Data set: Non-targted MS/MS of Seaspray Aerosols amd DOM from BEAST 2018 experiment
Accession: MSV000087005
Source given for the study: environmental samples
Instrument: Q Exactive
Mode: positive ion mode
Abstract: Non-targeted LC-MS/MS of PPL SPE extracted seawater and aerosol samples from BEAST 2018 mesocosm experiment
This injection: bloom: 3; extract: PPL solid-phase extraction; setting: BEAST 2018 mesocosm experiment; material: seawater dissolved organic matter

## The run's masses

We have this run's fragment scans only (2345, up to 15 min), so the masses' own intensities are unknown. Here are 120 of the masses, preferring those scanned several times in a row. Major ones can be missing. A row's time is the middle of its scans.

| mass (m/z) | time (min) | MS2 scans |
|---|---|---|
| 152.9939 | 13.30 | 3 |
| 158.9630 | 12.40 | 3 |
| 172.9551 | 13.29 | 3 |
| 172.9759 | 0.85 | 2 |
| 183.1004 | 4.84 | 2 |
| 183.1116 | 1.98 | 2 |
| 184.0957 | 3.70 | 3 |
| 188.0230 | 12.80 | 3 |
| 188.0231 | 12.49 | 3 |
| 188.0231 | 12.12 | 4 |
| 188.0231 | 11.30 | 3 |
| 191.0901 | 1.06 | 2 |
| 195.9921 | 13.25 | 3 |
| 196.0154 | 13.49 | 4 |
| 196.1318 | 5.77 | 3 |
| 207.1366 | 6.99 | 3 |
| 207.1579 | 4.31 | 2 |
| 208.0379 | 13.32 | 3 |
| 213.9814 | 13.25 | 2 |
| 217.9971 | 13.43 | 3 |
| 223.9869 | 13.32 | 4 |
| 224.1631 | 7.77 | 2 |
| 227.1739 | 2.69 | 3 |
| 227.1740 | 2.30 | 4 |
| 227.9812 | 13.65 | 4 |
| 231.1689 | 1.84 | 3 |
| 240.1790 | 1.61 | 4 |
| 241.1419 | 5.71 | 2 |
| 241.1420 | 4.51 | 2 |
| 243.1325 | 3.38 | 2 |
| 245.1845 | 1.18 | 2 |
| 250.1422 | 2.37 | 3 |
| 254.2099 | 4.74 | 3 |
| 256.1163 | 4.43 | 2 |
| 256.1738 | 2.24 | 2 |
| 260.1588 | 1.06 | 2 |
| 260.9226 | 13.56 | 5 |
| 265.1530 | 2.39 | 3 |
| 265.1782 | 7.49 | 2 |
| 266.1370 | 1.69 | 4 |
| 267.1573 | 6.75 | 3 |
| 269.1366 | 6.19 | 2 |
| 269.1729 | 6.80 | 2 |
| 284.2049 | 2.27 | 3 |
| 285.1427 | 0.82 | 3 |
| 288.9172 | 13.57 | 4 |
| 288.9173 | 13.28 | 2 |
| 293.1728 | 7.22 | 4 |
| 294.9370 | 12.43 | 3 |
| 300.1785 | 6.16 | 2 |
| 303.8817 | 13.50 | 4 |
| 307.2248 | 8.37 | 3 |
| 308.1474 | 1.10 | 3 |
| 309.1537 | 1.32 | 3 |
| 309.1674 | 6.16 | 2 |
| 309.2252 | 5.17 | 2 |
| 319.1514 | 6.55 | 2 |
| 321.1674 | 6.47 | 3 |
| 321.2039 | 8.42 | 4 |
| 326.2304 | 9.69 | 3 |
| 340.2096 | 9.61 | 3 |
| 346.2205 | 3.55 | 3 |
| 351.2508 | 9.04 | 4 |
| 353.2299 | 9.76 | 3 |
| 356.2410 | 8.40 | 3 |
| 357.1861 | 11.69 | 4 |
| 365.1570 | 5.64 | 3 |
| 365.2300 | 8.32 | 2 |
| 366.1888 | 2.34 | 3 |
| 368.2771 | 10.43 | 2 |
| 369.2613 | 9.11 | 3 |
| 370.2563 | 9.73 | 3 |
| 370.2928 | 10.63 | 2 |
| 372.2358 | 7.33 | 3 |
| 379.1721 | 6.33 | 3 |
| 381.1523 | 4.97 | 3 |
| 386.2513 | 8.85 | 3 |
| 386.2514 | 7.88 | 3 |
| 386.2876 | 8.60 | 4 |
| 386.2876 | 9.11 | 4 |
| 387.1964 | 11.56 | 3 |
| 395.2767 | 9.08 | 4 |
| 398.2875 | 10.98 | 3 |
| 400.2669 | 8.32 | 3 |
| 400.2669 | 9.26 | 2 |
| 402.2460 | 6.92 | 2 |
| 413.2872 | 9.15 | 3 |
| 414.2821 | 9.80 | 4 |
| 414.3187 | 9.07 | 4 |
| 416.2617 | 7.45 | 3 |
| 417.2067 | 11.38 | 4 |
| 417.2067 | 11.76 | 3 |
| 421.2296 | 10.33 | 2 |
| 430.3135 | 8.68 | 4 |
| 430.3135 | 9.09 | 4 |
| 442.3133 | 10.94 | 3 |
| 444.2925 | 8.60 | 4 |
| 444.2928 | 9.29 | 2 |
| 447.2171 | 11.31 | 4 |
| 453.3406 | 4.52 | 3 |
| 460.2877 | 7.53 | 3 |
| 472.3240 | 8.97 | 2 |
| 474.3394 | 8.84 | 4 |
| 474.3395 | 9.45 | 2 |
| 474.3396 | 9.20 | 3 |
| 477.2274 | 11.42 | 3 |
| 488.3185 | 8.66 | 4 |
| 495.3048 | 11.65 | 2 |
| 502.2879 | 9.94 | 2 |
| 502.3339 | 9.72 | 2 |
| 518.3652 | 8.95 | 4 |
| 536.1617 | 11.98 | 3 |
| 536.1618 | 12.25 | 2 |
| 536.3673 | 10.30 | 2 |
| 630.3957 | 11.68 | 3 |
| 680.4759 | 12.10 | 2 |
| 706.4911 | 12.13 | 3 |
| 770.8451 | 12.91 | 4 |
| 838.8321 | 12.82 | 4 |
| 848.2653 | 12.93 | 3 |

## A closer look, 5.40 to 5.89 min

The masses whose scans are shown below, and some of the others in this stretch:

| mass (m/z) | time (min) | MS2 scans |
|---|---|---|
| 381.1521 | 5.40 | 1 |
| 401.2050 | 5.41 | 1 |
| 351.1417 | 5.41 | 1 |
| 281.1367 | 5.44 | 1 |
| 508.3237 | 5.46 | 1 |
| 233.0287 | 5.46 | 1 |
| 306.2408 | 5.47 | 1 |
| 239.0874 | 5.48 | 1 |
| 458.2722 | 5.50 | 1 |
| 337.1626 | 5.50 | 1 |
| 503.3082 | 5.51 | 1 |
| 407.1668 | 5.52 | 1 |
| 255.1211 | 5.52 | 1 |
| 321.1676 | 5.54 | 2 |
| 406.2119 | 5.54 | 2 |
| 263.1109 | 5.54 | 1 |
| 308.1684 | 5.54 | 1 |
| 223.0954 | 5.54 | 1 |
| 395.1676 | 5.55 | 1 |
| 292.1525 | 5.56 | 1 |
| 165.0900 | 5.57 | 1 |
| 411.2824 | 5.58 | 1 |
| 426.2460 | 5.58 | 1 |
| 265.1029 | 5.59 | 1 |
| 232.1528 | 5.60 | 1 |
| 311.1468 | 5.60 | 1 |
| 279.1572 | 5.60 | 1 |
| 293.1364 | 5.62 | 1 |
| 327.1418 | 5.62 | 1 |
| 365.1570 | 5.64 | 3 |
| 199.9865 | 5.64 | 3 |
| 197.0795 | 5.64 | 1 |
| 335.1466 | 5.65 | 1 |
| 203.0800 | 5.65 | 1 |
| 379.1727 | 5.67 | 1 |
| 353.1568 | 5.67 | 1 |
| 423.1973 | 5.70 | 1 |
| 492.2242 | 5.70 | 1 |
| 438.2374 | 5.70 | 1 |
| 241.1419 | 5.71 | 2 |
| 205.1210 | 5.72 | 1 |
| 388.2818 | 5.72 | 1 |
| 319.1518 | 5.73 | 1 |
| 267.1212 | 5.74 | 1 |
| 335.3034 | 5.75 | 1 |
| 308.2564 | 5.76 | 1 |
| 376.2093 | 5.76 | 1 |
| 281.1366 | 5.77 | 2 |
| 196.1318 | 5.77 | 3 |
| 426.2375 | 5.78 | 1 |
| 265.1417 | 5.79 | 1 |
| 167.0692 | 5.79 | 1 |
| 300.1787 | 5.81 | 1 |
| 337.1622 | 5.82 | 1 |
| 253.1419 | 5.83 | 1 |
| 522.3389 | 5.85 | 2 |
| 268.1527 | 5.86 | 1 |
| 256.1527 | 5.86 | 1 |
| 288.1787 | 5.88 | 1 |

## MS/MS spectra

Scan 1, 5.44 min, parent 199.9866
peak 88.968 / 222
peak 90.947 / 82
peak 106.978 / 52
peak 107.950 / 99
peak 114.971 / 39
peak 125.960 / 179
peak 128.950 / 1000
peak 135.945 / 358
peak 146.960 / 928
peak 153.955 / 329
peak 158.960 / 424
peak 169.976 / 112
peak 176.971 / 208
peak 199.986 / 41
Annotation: Likely inorganic or metal-containing ion. (p = 0.80)

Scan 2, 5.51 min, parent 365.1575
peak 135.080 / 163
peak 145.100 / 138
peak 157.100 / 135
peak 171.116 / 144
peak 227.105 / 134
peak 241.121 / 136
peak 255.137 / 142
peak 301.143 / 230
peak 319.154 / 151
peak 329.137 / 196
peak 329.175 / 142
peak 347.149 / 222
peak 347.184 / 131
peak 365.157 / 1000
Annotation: C19H25O7+; most likely C19H24O7 as [M+H]+. No structure assigned. (p = 0.86).
Peak assignments:
  135.080 C9H11O+
  145.100 C11H13+
  157.100 C12H13+
  171.116 C13H15+ (C6H10O7 lost)
  227.105 C15H15O2+ (C4H10O5 lost)
  241.121 C16H17O2+ (C3H8O5 lost)
  255.137 C17H19O2+ (C2H6O5 lost)
  329.137 C19H21O5+ (2 H2O lost)
  365.157 C19H25O7+ (precursor)

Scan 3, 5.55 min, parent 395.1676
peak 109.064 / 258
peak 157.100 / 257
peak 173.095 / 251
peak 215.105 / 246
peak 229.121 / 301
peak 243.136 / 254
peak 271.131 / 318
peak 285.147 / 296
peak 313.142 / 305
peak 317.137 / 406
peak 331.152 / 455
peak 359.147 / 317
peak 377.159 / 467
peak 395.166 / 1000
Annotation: C20H27O8+; most likely C20H26O8 as [M+H]+. No structure assigned. (p = 0.83).
Peak assignments:
  109.064 C7H9O+
  157.100 C12H13+
  173.095 C12H13O+
  215.105 C14H15O2+ (C6H12O6 lost)
  229.121 C15H17O2+ (C5H10O6 lost)
  243.136 C16H19O2+ (C4H8O6 lost)
  271.131 C17H19O3+ (C3H8O5 lost)
  285.147 C18H21O3+ (C2H6O5 lost)
  313.142 C19H21O4+
  317.137 C18H21O5+ (C2H6O3 lost)
  331.152 C19H23O5+ (CH2O2 + H2O lost)
  359.147 C20H23O6+ (2 H2O lost)
  395.166 C20H27O8+ (precursor)

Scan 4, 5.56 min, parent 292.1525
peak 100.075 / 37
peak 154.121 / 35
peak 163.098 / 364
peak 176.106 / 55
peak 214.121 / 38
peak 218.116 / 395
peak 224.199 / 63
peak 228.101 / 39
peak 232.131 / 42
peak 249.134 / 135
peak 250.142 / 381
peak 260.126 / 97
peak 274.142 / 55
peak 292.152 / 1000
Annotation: C16H22NO4+; most likely C16H21NO4 as [M+H]+. No structure assigned. (p = 0.97).
Peak assignments:
  100.075 C5H10NO+ (C11H12O3 lost)
  154.121 C9H16NO+ (C7H6O3 lost)
  163.098 C10H13NO+•
  176.106 C11H14NO+ (C5H8O3 lost)
  214.121 C14H16NO+ (C2H6O3 lost)
  218.116 C13H16NO2+ (C3H6O2 lost)
  228.101 C14H14NO2+
  232.131 C14H18NO2+ (C2H4O2 lost)
  249.134 C14H19NO3+•
  250.142 C14H20NO3+ (C2H2O lost)
  260.126 C15H18NO3+ (CH4O lost)
  274.142 C16H20NO3+ (H2O lost)
  292.152 C16H22NO4+ (precursor)

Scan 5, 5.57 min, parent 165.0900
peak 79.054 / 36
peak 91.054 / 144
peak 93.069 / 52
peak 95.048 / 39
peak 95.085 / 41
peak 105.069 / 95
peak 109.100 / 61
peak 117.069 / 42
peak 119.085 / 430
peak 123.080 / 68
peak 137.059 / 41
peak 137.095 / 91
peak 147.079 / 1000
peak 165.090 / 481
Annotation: The ion is C10H13O2+. (p = 1.00).
Peak assignments:
  91.054 C7H7+ (C3H6O2 lost)
  93.069 C7H9+ (C3H4O2 lost)
  95.085 C7H11+ (C3H2O2 lost)
  105.069 C8H9+ (C2H4O2 lost)
  109.100 C8H13+ (C2O2 lost)
  117.069 C9H9+ (CH4O2 lost)
  119.085 C9H11+ (CH2O2 lost)
  123.080 C8H11O+ (C2H2O lost)
  137.059 C8H9O2+ (C2H4 lost)
  137.095 C9H13O+ (CO lost)
  147.079 C10H11O+ (H2O lost)
  165.090 C10H13O2+ (precursor)

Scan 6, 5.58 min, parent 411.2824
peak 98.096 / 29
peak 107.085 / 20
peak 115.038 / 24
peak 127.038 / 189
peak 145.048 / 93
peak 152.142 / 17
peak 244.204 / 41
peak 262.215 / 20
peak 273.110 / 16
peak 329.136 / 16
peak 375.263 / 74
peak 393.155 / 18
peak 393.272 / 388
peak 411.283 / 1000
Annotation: C22H39N2O5+; most likely C22H38N2O5 as [M+H]+. No structure assigned. (p = 0.89).
Peak assignments:
  98.096 C6H12N+
  107.085 C8H11+
  115.038 C5H7O3+
  127.038 C6H7O3+
  145.048 C6H9O4+
  152.142 C10H18N+
  244.204 C17H26N+ (C5H13NO5 lost)
  262.215 C17H28NO+ (C5H11NO4 lost)
  375.263 C22H35N2O3+ (2 H2O lost)
  393.272 C22H37N2O4+ (H2O lost)
  411.283 C22H39N2O5+ (precursor)

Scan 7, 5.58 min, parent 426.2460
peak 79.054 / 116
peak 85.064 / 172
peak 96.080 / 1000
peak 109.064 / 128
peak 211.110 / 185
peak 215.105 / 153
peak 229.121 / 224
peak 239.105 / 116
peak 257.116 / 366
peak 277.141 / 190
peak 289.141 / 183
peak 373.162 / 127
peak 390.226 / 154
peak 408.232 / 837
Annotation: Losses from the precursor: 2 H2O to 390.226. Low-mass fragments fit 109.064 C7H9O+, 96.080 C6H10N+, 85.064 C5H9O+, 79.054 C6H7+. No formula scored well. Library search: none.

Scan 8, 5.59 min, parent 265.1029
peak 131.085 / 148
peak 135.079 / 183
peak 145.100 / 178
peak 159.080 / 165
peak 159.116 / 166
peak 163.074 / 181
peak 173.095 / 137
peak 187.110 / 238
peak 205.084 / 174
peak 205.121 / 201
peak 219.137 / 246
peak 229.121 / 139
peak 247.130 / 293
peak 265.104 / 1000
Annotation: C12H18NaO5+; most likely C12H18O5 as [M+Na]+. No structure assigned. (p = 0.86).
Peak assignments:
  131.085 C10H11+
  135.079 C9H11O+ (C3H7NaO4 lost)
  145.100 C11H13+
  159.080 C11H11O+
  163.074 C10H11O2+
  173.095 C12H13O+
  205.084 C12H13O3+
  265.104 C12H18NaO5+ (precursor)

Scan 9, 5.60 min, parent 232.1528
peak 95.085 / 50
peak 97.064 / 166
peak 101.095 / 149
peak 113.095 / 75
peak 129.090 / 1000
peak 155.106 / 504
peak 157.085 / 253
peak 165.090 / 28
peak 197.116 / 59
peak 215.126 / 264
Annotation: The ion is C11H22NO4+. (p = 1.00).
Peak assignments:
  95.085 C7H11+ (C4H11NO4 lost)
  97.064 C6H9O+ (C5H13NO3 lost)
  101.095 C6H13O+ (C5H9NO3 lost)
  113.095 C7H13O+ (C4H9NO3 lost)
  129.090 C7H13O2+ (C4H9NO2 lost)
  155.106 C9H15O2+ (C2H7NO2 lost)
  157.085 C8H13O3+ (C3H9NO lost)
  197.116 C11H17O3+ (H2O + NH3 lost)
  215.126 C11H19O4+ (NH3 lost)

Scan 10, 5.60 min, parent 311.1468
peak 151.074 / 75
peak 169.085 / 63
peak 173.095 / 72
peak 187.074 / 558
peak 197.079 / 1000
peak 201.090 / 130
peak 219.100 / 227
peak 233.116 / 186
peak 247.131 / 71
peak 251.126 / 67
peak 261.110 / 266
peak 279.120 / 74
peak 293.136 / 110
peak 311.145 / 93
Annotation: [M+H]+ of C16H22O6; a weak lead is COC1=C(OC)C(=O)C(CCC(C)CCC(=O)O)=C(C)C1=O or something close to it. (p = 0.50).
Ranked candidates for C16H22O6 [M+H]+:
  COC1=C(OC)C(=O)C(CCC(C)CCC(=O)O)=C(C)C1=O (21%)
  other (79%)
Peak assignments:
  151.074 C9H11O2+ (C7H12O4 lost)
  169.085 C9H13O3+ (C7H10O3 lost)
  173.095 C12H13O+ (C4H10O5 lost)
  197.079 C10H13O4+ (C6H10O2 lost)
  201.090 C13H13O2+
  219.100 C13H15O3+ (C3H8O3 lost)
  233.116 C14H17O3+ (C2H6O3 lost)
  247.131 C15H19O3+ (CH2O2 + H2O lost)
  251.126 C14H19O4+ (C2H4O2 lost)
  261.110 C15H17O4+
  293.136 C16H21O5+ (H2O lost)
  311.145 C16H23O6+ (precursor)

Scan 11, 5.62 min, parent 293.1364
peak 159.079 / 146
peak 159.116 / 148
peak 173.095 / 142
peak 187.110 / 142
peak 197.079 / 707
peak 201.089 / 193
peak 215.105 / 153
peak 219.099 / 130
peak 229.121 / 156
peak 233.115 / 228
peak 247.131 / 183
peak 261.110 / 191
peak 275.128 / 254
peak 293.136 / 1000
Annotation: Comes out with scan 10, and the two masses fit one molecule, C16H22O6, as [M+H]+ there and [M+H-H2O]+ here. So this ion is probably C16H21O5+.
Peak assignments:
  159.079 C11H11O+ (C5H10O4 lost)
  159.116 C12H15+ (C4H6O5 lost)
  173.095 C12H13O+ (C4H8O4 lost)
  187.110 C13H15O+ (C3H6O4 lost)
  197.079 C10H13O4+ (C6H8O lost)
  201.089 C13H13O2+ (C3H8O3 lost)
  215.105 C14H15O2+ (C2H6O3 lost)
  229.121 C15H17O2+ (CH2O2 + H2O lost)
  233.115 C14H17O3+ (C2H4O2 lost)
  247.131 C15H19O3+ (CH2O2 lost)
  261.110 C15H17O4+ (CH4O lost)
  293.136 C16H21O5+ (precursor)

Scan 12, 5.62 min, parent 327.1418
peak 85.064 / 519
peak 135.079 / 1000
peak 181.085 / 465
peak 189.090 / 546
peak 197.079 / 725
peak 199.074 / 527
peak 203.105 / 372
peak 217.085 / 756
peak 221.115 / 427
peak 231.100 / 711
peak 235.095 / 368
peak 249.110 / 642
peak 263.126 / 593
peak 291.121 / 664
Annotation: C16H23O7+; most likely C16H22O7 as [M+H]+. No structure assigned. (p = 0.91).
Ranked candidates for C16H22O7 [M+H]+:
  COC1=C(OC)C(=O)C(CCC(C)(O)CCC(=O)O)=C(C)C1=O (in silico) (13%)
  Boletunone A, COCC1=CCC2(C)C(O)C3C(C)COC(=O)C3OC2(O)C1=O (4%)
  other (83%)
Peak assignments:
  85.064 C5H9O+
  135.079 C9H11O+ (C7H12O6 lost)
  181.085 C10H13O3+ (C6H10O4 lost)
  189.090 C12H13O2+ (C4H10O5 lost)
  197.079 C10H13O4+ (C6H10O3 lost)
  199.074 C13H11O2+
  203.105 C13H15O2+ (C3H8O5 lost)
  217.085 C13H13O3+
  221.115 C13H17O3+ (C3H6O4 lost)
  231.100 C14H15O3+
  235.095 C13H15O4+ (C3H8O3 lost)
  249.110 C14H17O4+ (C2H6O3 lost)
  263.126 C15H19O4+ (CH2O2 + H2O lost)
  291.121 C16H19O5+ (2 H2O lost)

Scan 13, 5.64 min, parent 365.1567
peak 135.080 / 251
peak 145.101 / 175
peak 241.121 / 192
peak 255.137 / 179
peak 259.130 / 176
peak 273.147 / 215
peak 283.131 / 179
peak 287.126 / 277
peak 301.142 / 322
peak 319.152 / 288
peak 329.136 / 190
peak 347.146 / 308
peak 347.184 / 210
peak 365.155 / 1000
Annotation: C19H25O7+; most likely C19H24O7 as [M+H]+. No structure assigned. (p = 0.92).
Peak assignments:
  135.080 C9H11O+
  145.101 C11H13+
  241.121 C16H17O2+ (C3H8O5 lost)
  255.137 C17H19O2+ (C2H6O5 lost)
  273.147 C17H21O3+ (C2H4O4 lost)
  283.131 C18H19O3+
  287.126 C17H19O4+ (C2H6O3 lost)
  301.142 C18H21O4+ (CH2O2 + H2O lost)
  319.152 C18H23O5+ (CH2O2 lost)
  329.136 C19H21O5+ (2 H2O lost)
  347.146 C19H23O6+ (H2O lost)
  365.155 C19H25O7+ (precursor)

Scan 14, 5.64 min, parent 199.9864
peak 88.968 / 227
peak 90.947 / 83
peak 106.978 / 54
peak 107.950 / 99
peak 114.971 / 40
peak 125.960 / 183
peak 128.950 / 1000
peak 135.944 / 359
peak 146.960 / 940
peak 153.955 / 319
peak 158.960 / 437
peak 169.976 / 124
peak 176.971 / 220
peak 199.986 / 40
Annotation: Likely inorganic or metal-containing ion. (p = 0.80)

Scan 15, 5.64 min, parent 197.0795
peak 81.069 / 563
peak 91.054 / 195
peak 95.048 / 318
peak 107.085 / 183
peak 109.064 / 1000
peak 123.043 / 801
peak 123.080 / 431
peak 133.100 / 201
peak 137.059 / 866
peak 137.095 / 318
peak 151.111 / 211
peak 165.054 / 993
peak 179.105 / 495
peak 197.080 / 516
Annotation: The ion is C10H13O4+. (p = 1.00).
Peak assignments:
  81.069 C6H9+ (C4H4O4 lost)
  91.054 C7H7+ (C3H6O4 lost)
  95.048 C6H7O+ (C4H6O3 lost)
  107.085 C8H11+ (C2H2O4 lost)
  109.064 C7H9O+ (C3H4O3 lost)
  123.043 C7H7O2+ (C3H6O2 lost)
  123.080 C8H11O+ (C2H2O3 lost)
  137.059 C8H9O2+ (C2H4O2 lost)
  165.054 C9H9O3+ (CH4O lost)
  197.080 C10H13O4+ (precursor)

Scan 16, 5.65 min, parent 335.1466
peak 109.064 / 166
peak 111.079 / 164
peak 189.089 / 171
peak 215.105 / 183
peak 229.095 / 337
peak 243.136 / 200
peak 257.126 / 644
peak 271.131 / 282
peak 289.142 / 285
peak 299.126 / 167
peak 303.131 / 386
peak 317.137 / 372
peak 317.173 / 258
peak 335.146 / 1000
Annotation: Best ion formula, uncertain: C18H23O6+. (p = 0.71).
Peak assignments:
  109.064 C7H9O+
  111.079 C7H11O+
  189.089 C12H13O2+ (C6H10O4 lost)
  215.105 C14H15O2+ (C4H8O4 lost)
  243.136 C16H19O2+ (C2H4O4 lost)
  271.131 C17H19O3+ (CH2O2 + H2O lost)
  289.142 C17H21O4+ (CH2O2 lost)
  299.126 C18H19O4+ (2 H2O lost)
  317.137 C18H21O5+ (H2O lost)
  335.146 C18H23O6+ (precursor)

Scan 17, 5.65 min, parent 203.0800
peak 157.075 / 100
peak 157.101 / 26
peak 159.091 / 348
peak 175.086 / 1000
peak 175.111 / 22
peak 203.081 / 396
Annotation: The ion is C11H11N2O2+. (p = 1.00).
Peak assignments:
  157.075 C10H9N2+ (CH2O2 lost)
  159.091 C10H11N2+ (CO2 lost)
  175.086 C10H11N2O+ (CO lost)
  203.081 C11H11N2O2+ (precursor)

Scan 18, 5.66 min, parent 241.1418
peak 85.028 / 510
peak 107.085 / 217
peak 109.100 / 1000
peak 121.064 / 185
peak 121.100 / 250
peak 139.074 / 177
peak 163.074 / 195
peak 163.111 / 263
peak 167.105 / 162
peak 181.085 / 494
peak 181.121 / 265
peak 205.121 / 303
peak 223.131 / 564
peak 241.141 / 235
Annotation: C13H21O4+; most likely C13H20O4 as [M+H]+. No structure assigned. (p = 0.82).
Peak assignments:
  85.028 C4H5O2+ (C9H16O2 lost)
  107.085 C8H11+ (C5H10O4 lost)
  109.100 C8H13+ (C5H8O4 lost)
  121.064 C8H9O+ (C5H12O3 lost)
  121.100 C9H13+ (C4H8O4 lost)
  139.074 C8H11O2+ (C5H10O2 lost)
  163.074 C10H11O2+
  163.111 C11H15O+ (C2H6O3 lost)
  167.105 C10H15O2+ (C3H6O2 lost)
  181.085 C10H13O3+ (C3H8O lost)
  181.121 C11H17O2+ (C2H4O2 lost)
  205.121 C13H17O2+ (2 H2O lost)
  223.131 C13H19O3+ (H2O lost)
  241.141 C13H21O4+ (precursor)

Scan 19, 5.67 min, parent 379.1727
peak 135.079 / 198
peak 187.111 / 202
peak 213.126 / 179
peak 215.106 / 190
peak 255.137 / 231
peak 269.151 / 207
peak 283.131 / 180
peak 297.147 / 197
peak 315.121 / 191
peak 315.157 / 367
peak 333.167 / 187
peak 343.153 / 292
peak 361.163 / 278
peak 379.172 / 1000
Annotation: C20H27O7+; most likely C20H26O7 as [M+H]+. No structure assigned. (p = 0.91).
Peak assignments:
  135.079 C9H11O+
  187.111 C13H15O+ (C7H12O6 lost)
  213.126 C15H17O+ (C5H10O6 lost)
  215.106 C14H15O2+ (C6H12O5 lost)
  255.137 C17H19O2+ (C3H8O5 lost)
  283.131 C18H19O3+
  297.147 C19H21O3+
  315.121 C18H19O5+
  315.157 C19H23O4+ (CH2O2 + H2O lost)
  333.167 C19H25O5+ (CH2O2 lost)
  343.153 C20H23O5+ (2 H2O lost)
  361.163 C20H25O6+ (H2O lost)
  379.172 C20H27O7+ (precursor)

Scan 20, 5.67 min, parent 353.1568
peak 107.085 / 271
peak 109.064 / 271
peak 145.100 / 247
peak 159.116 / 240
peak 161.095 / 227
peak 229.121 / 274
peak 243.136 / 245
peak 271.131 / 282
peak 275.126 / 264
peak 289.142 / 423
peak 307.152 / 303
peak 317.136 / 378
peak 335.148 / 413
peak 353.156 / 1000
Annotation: C18H25O7+; most likely C18H24O7 as [M+H]+. No structure assigned. (p = 0.84).
Peak assignments:
  107.085 C8H11+
  109.064 C7H9O+
  145.100 C11H13+
  159.116 C12H15+ (C6H10O7 lost)
  161.095 C11H13O+ (C7H12O6 lost)
  229.121 C15H17O2+ (C3H8O5 lost)
  243.136 C16H19O2+ (C2H6O5 lost)
  271.131 C17H19O3+
  275.126 C16H19O4+ (C2H6O3 lost)
  289.142 C17H21O4+ (CH2O2 + H2O lost)
  307.152 C17H23O5+ (CH2O2 lost)
  317.136 C18H21O5+ (2 H2O lost)
  335.148 C18H23O6+ (H2O lost)
  353.156 C18H25O7+ (precursor)

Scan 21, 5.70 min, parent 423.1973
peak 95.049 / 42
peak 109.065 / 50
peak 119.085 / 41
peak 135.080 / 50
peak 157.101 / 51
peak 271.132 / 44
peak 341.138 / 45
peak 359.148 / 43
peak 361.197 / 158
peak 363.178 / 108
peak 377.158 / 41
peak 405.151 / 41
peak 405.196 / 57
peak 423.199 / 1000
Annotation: Low-mass fragments fit 135.080 C9H11O+, 119.085 C9H11+, 109.065 C7H9O+, 95.049 C6H7O+. No formula scored well. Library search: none.

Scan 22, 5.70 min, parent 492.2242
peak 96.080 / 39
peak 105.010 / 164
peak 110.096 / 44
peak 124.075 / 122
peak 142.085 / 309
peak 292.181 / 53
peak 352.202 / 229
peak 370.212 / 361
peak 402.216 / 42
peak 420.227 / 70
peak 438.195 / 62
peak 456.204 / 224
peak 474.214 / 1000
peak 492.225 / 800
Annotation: Losses from the precursor: H2O to 474.214, 2 H2O to 456.204. Low-mass fragments fit 142.085 C7H12NO2+, 124.075 C7H10NO+. Tentative formulas, best first: C24H40Cl2NO5+ 0.11. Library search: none.

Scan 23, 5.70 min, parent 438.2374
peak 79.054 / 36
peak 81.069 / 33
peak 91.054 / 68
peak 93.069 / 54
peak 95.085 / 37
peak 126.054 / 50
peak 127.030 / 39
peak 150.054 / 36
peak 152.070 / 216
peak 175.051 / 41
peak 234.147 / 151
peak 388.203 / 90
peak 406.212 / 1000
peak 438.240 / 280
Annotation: Losses from the precursor: CH4O to 406.212. Low-mass fragments fit 152.070 C8H10NO2+, 93.069 C7H9+, 91.054 C7H7+. Tentative formulas, best first: C23H37NO5P+ 0.21. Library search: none.

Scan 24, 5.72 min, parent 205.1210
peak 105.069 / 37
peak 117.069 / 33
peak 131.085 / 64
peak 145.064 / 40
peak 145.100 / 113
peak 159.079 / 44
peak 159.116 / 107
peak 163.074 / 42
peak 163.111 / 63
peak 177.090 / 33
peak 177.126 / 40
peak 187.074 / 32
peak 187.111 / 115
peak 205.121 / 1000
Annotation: Comes out with scan 18, and together they fit one molecule, C13H20O4, as [M+H]+ there and [M+H-2H2O]+ here. So this ion is probably C13H17O2+.
Peak assignments:
  105.069 C8H9+ (C5H8O2 lost)
  117.069 C9H9+ (C4H8O2 lost)
  131.085 C10H11+ (C3H6O2 lost)
  145.064 C10H9O+ (C3H8O lost)
  145.100 C11H13+ (C2H4O2 lost)
  159.079 C11H11O+ (C2H6O lost)
  159.116 C12H15+ (CH2O2 lost)
  163.074 C10H11O2+ (C3H6 lost)
  163.111 C11H15O+ (C2H2O lost)
  177.090 C11H13O2+ (C2H4 lost)
  177.126 C12H17O+ (CO lost)
  187.111 C13H15O+ (H2O lost)
  205.121 C13H17O2+ (precursor)

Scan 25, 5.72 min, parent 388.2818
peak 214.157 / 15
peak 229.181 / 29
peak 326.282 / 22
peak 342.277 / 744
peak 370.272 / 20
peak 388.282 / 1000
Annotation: The ion is C24H38NO3+. (p = 1.00).
Peak assignments:
  342.277 C23H36NO+ (CH2O2 lost)
  388.282 C24H38NO3+ (precursor)

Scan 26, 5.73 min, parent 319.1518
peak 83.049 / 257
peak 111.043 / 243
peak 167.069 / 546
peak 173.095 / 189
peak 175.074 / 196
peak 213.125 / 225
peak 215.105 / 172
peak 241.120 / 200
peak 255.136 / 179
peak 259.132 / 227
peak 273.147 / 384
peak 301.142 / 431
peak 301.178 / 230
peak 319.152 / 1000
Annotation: The ion is C18H23O5+. (p = 1.00).
Peak assignments:
  83.049 C5H7O+
  111.043 C6H7O2+
  167.069 C9H11O3+ (C9H12O2 lost)
  173.095 C12H13O+ (C6H10O4 lost)
  175.074 C11H11O2+ (C7H12O3 lost)
  213.125 C15H17O+ (C3H6O4 lost)
  215.105 C14H15O2+ (C4H8O3 lost)
  255.136 C17H19O2+ (CH2O2 + H2O lost)
  259.132 C16H19O3+ (C2H4O2 lost)
  273.147 C17H21O3+ (CH2O2 lost)
  301.142 C18H21O4+ (H2O lost)
  319.152 C18H23O5+ (precursor)

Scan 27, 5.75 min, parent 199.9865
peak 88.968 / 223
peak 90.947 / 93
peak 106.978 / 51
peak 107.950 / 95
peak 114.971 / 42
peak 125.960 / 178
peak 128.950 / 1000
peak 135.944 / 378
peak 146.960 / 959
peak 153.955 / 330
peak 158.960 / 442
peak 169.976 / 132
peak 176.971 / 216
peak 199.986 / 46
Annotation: Likely inorganic or metal-containing ion. (p = 0.80)

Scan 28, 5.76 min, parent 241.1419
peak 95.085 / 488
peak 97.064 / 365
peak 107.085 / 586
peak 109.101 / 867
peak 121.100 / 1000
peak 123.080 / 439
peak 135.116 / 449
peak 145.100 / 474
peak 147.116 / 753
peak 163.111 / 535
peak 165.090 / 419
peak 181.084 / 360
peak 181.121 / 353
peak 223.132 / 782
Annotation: The ion is C13H21O4+. (p = 0.99).
Peak assignments:
  95.085 C7H11+ (C6H10O4 lost)
  97.064 C6H9O+ (C7H12O3 lost)
  107.085 C8H11+ (C5H10O4 lost)
  109.101 C8H13+ (C5H8O4 lost)
  121.100 C9H13+ (C4H8O4 lost)
  123.080 C8H11O+ (C5H10O3 lost)
  135.116 C10H15+ (C3H6O4 lost)
  145.100 C11H13+
  147.116 C11H15+ (C2H6O4 lost)
  163.111 C11H15O+ (C2H6O3 lost)
  165.090 C10H13O2+ (C3H8O2 lost)
  181.084 C10H13O3+ (C3H8O lost)
  181.121 C11H17O2+ (C2H4O2 lost)
  223.132 C13H19O3+ (H2O lost)

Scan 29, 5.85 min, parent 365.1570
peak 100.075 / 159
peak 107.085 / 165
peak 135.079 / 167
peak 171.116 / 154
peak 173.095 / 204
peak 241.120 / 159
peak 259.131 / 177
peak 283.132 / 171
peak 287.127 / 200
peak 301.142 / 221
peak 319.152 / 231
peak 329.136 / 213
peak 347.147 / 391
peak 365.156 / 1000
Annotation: C19H25O7+; most likely C19H24O7 as [M+H]+. No structure assigned. (p = 0.84).
Ranked candidates for C19H24O7 [M+H]+:
  abyssomicin 4, CC1CCC(=O)C2=C3OC4(C)C(C)CC3(OC2=O)C(C(O)CC1=O)C4O (4%)
  Neoabyssomicin A2, CC1CCC(=O)C2C(=O)OC34CC(C)C(C)(OC3=O)C(O)C4C2CC1=O (4%)
  Nagilactone B, CC(C)c1oc(=O)cc2c1C(O)C1OC(=O)C3(C)CC(O)C(O)C2(C)C13 (4%)
  other (88%)
Peak assignments:
  107.085 C8H11+
  135.079 C9H11O+
  171.116 C13H15+ (C6H10O7 lost)
  173.095 C12H13O+ (C7H12O6 lost)
  259.131 C16H19O3+ (C3H6O4 lost)
  283.132 C18H19O3+
  287.127 C17H19O4+ (C2H6O3 lost)
  301.142 C18H21O4+ (CH2O2 + H2O lost)
  319.152 C18H23O5+ (CH2O2 lost)
  329.136 C19H21O5+ (2 H2O lost)
  347.147 C19H23O6+ (H2O lost)
  365.156 C19H25O7+ (precursor)

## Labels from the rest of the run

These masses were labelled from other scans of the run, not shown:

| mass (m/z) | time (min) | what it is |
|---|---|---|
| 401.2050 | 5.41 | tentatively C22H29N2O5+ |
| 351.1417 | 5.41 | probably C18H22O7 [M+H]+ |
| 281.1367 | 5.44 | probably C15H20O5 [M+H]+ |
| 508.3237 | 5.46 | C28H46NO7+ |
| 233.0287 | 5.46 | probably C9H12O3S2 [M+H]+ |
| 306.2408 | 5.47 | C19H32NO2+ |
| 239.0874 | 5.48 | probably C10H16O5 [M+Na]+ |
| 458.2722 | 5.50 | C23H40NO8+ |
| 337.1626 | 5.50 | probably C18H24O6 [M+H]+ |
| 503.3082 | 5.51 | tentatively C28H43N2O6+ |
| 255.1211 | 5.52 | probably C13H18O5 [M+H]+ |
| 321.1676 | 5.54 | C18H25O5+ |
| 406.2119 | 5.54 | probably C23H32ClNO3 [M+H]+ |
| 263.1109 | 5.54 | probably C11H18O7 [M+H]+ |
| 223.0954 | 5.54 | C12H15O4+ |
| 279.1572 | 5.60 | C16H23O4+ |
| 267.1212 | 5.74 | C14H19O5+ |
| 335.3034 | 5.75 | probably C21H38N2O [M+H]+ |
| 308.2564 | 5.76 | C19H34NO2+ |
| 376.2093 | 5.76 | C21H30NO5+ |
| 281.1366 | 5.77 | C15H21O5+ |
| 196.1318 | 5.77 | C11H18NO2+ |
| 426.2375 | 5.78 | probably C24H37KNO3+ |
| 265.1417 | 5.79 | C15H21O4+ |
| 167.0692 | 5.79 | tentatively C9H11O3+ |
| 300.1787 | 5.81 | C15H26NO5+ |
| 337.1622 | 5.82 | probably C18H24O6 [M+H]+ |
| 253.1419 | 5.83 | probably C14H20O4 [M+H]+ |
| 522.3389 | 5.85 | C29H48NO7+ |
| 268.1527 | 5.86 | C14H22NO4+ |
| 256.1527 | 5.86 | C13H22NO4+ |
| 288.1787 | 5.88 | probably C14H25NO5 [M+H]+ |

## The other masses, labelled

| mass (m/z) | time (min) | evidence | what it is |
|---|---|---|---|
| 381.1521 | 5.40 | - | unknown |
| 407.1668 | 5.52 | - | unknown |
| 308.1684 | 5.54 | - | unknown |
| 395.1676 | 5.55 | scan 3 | probably C20H26O8 [M+H]+ |
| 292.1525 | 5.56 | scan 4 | probably C16H21NO4 [M+H]+ |
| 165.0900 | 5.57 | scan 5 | C10H13O2+ |
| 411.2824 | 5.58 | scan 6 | probably C22H38N2O5 [M+H]+ |
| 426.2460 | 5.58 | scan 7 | unknown |
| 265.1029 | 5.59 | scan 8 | probably C12H18O5 [M+Na]+ |
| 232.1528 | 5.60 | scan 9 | C11H22NO4+ |
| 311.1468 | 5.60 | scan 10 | tentatively COC1=C(OC)C(=O)C(CCC(C)CCC(=O)O)=C(C)C1=O or an isomer, C16H22O6 [M+H]+ |
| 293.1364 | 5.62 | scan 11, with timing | probably [M+H-H2O]+ of the molecule that gives 311.1468 (tentatively COC1=C(OC)C(=O)C(CCC(C)CCC(=O)O)=C(C)C1=O or an isomer) |
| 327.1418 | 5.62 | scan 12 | probably C16H22O7 [M+H]+ |
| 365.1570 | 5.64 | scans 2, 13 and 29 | probably C19H24O7 [M+H]+ |
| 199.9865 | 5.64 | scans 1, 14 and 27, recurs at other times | probably an inorganic or metal-containing ion (perhaps background, or a peak's tail) |
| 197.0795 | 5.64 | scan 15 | C10H13O4+ |
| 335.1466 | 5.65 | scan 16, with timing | probably [M+H-H2O]+ of the molecule that gives 353.1568 (C18H24O7) |
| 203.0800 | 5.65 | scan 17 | C11H11N2O2+ |
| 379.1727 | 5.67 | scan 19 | probably C20H26O7 [M+H]+ |
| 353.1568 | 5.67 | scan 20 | probably C18H24O7 [M+H]+ |
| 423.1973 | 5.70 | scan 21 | unknown |
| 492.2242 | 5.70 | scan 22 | unknown |
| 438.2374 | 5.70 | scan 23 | unknown |
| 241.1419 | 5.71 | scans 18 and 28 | probably C13H20O4 [M+H]+ |
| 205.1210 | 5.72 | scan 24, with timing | probably [M+H-2H2O]+ of the molecule that gives 241.1419 (C13H20O4) |
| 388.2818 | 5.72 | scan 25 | C24H38NO3+ |
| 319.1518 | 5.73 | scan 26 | C18H23O5+ |

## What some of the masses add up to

- At 5.60 min, 2 masses probably come from one molecule, tentatively COC1=C(OC)C(=O)C(CCC(C)CCC(=O)O)=C(C)C1=O or an isomer (C16H22O6): 311.1468 [M+H]+ and 293.1364 [M+H-H2O]+.
- At 5.67 min, 2 masses probably come from one molecule, C18H24O7: 353.1568 [M+H]+ and 335.1466 [M+H-H2O]+.
- At 5.71 min, 2 masses probably come from one molecule, C13H20O4: 241.1419 [M+H]+ and 205.1210 [M+H-2H2O]+.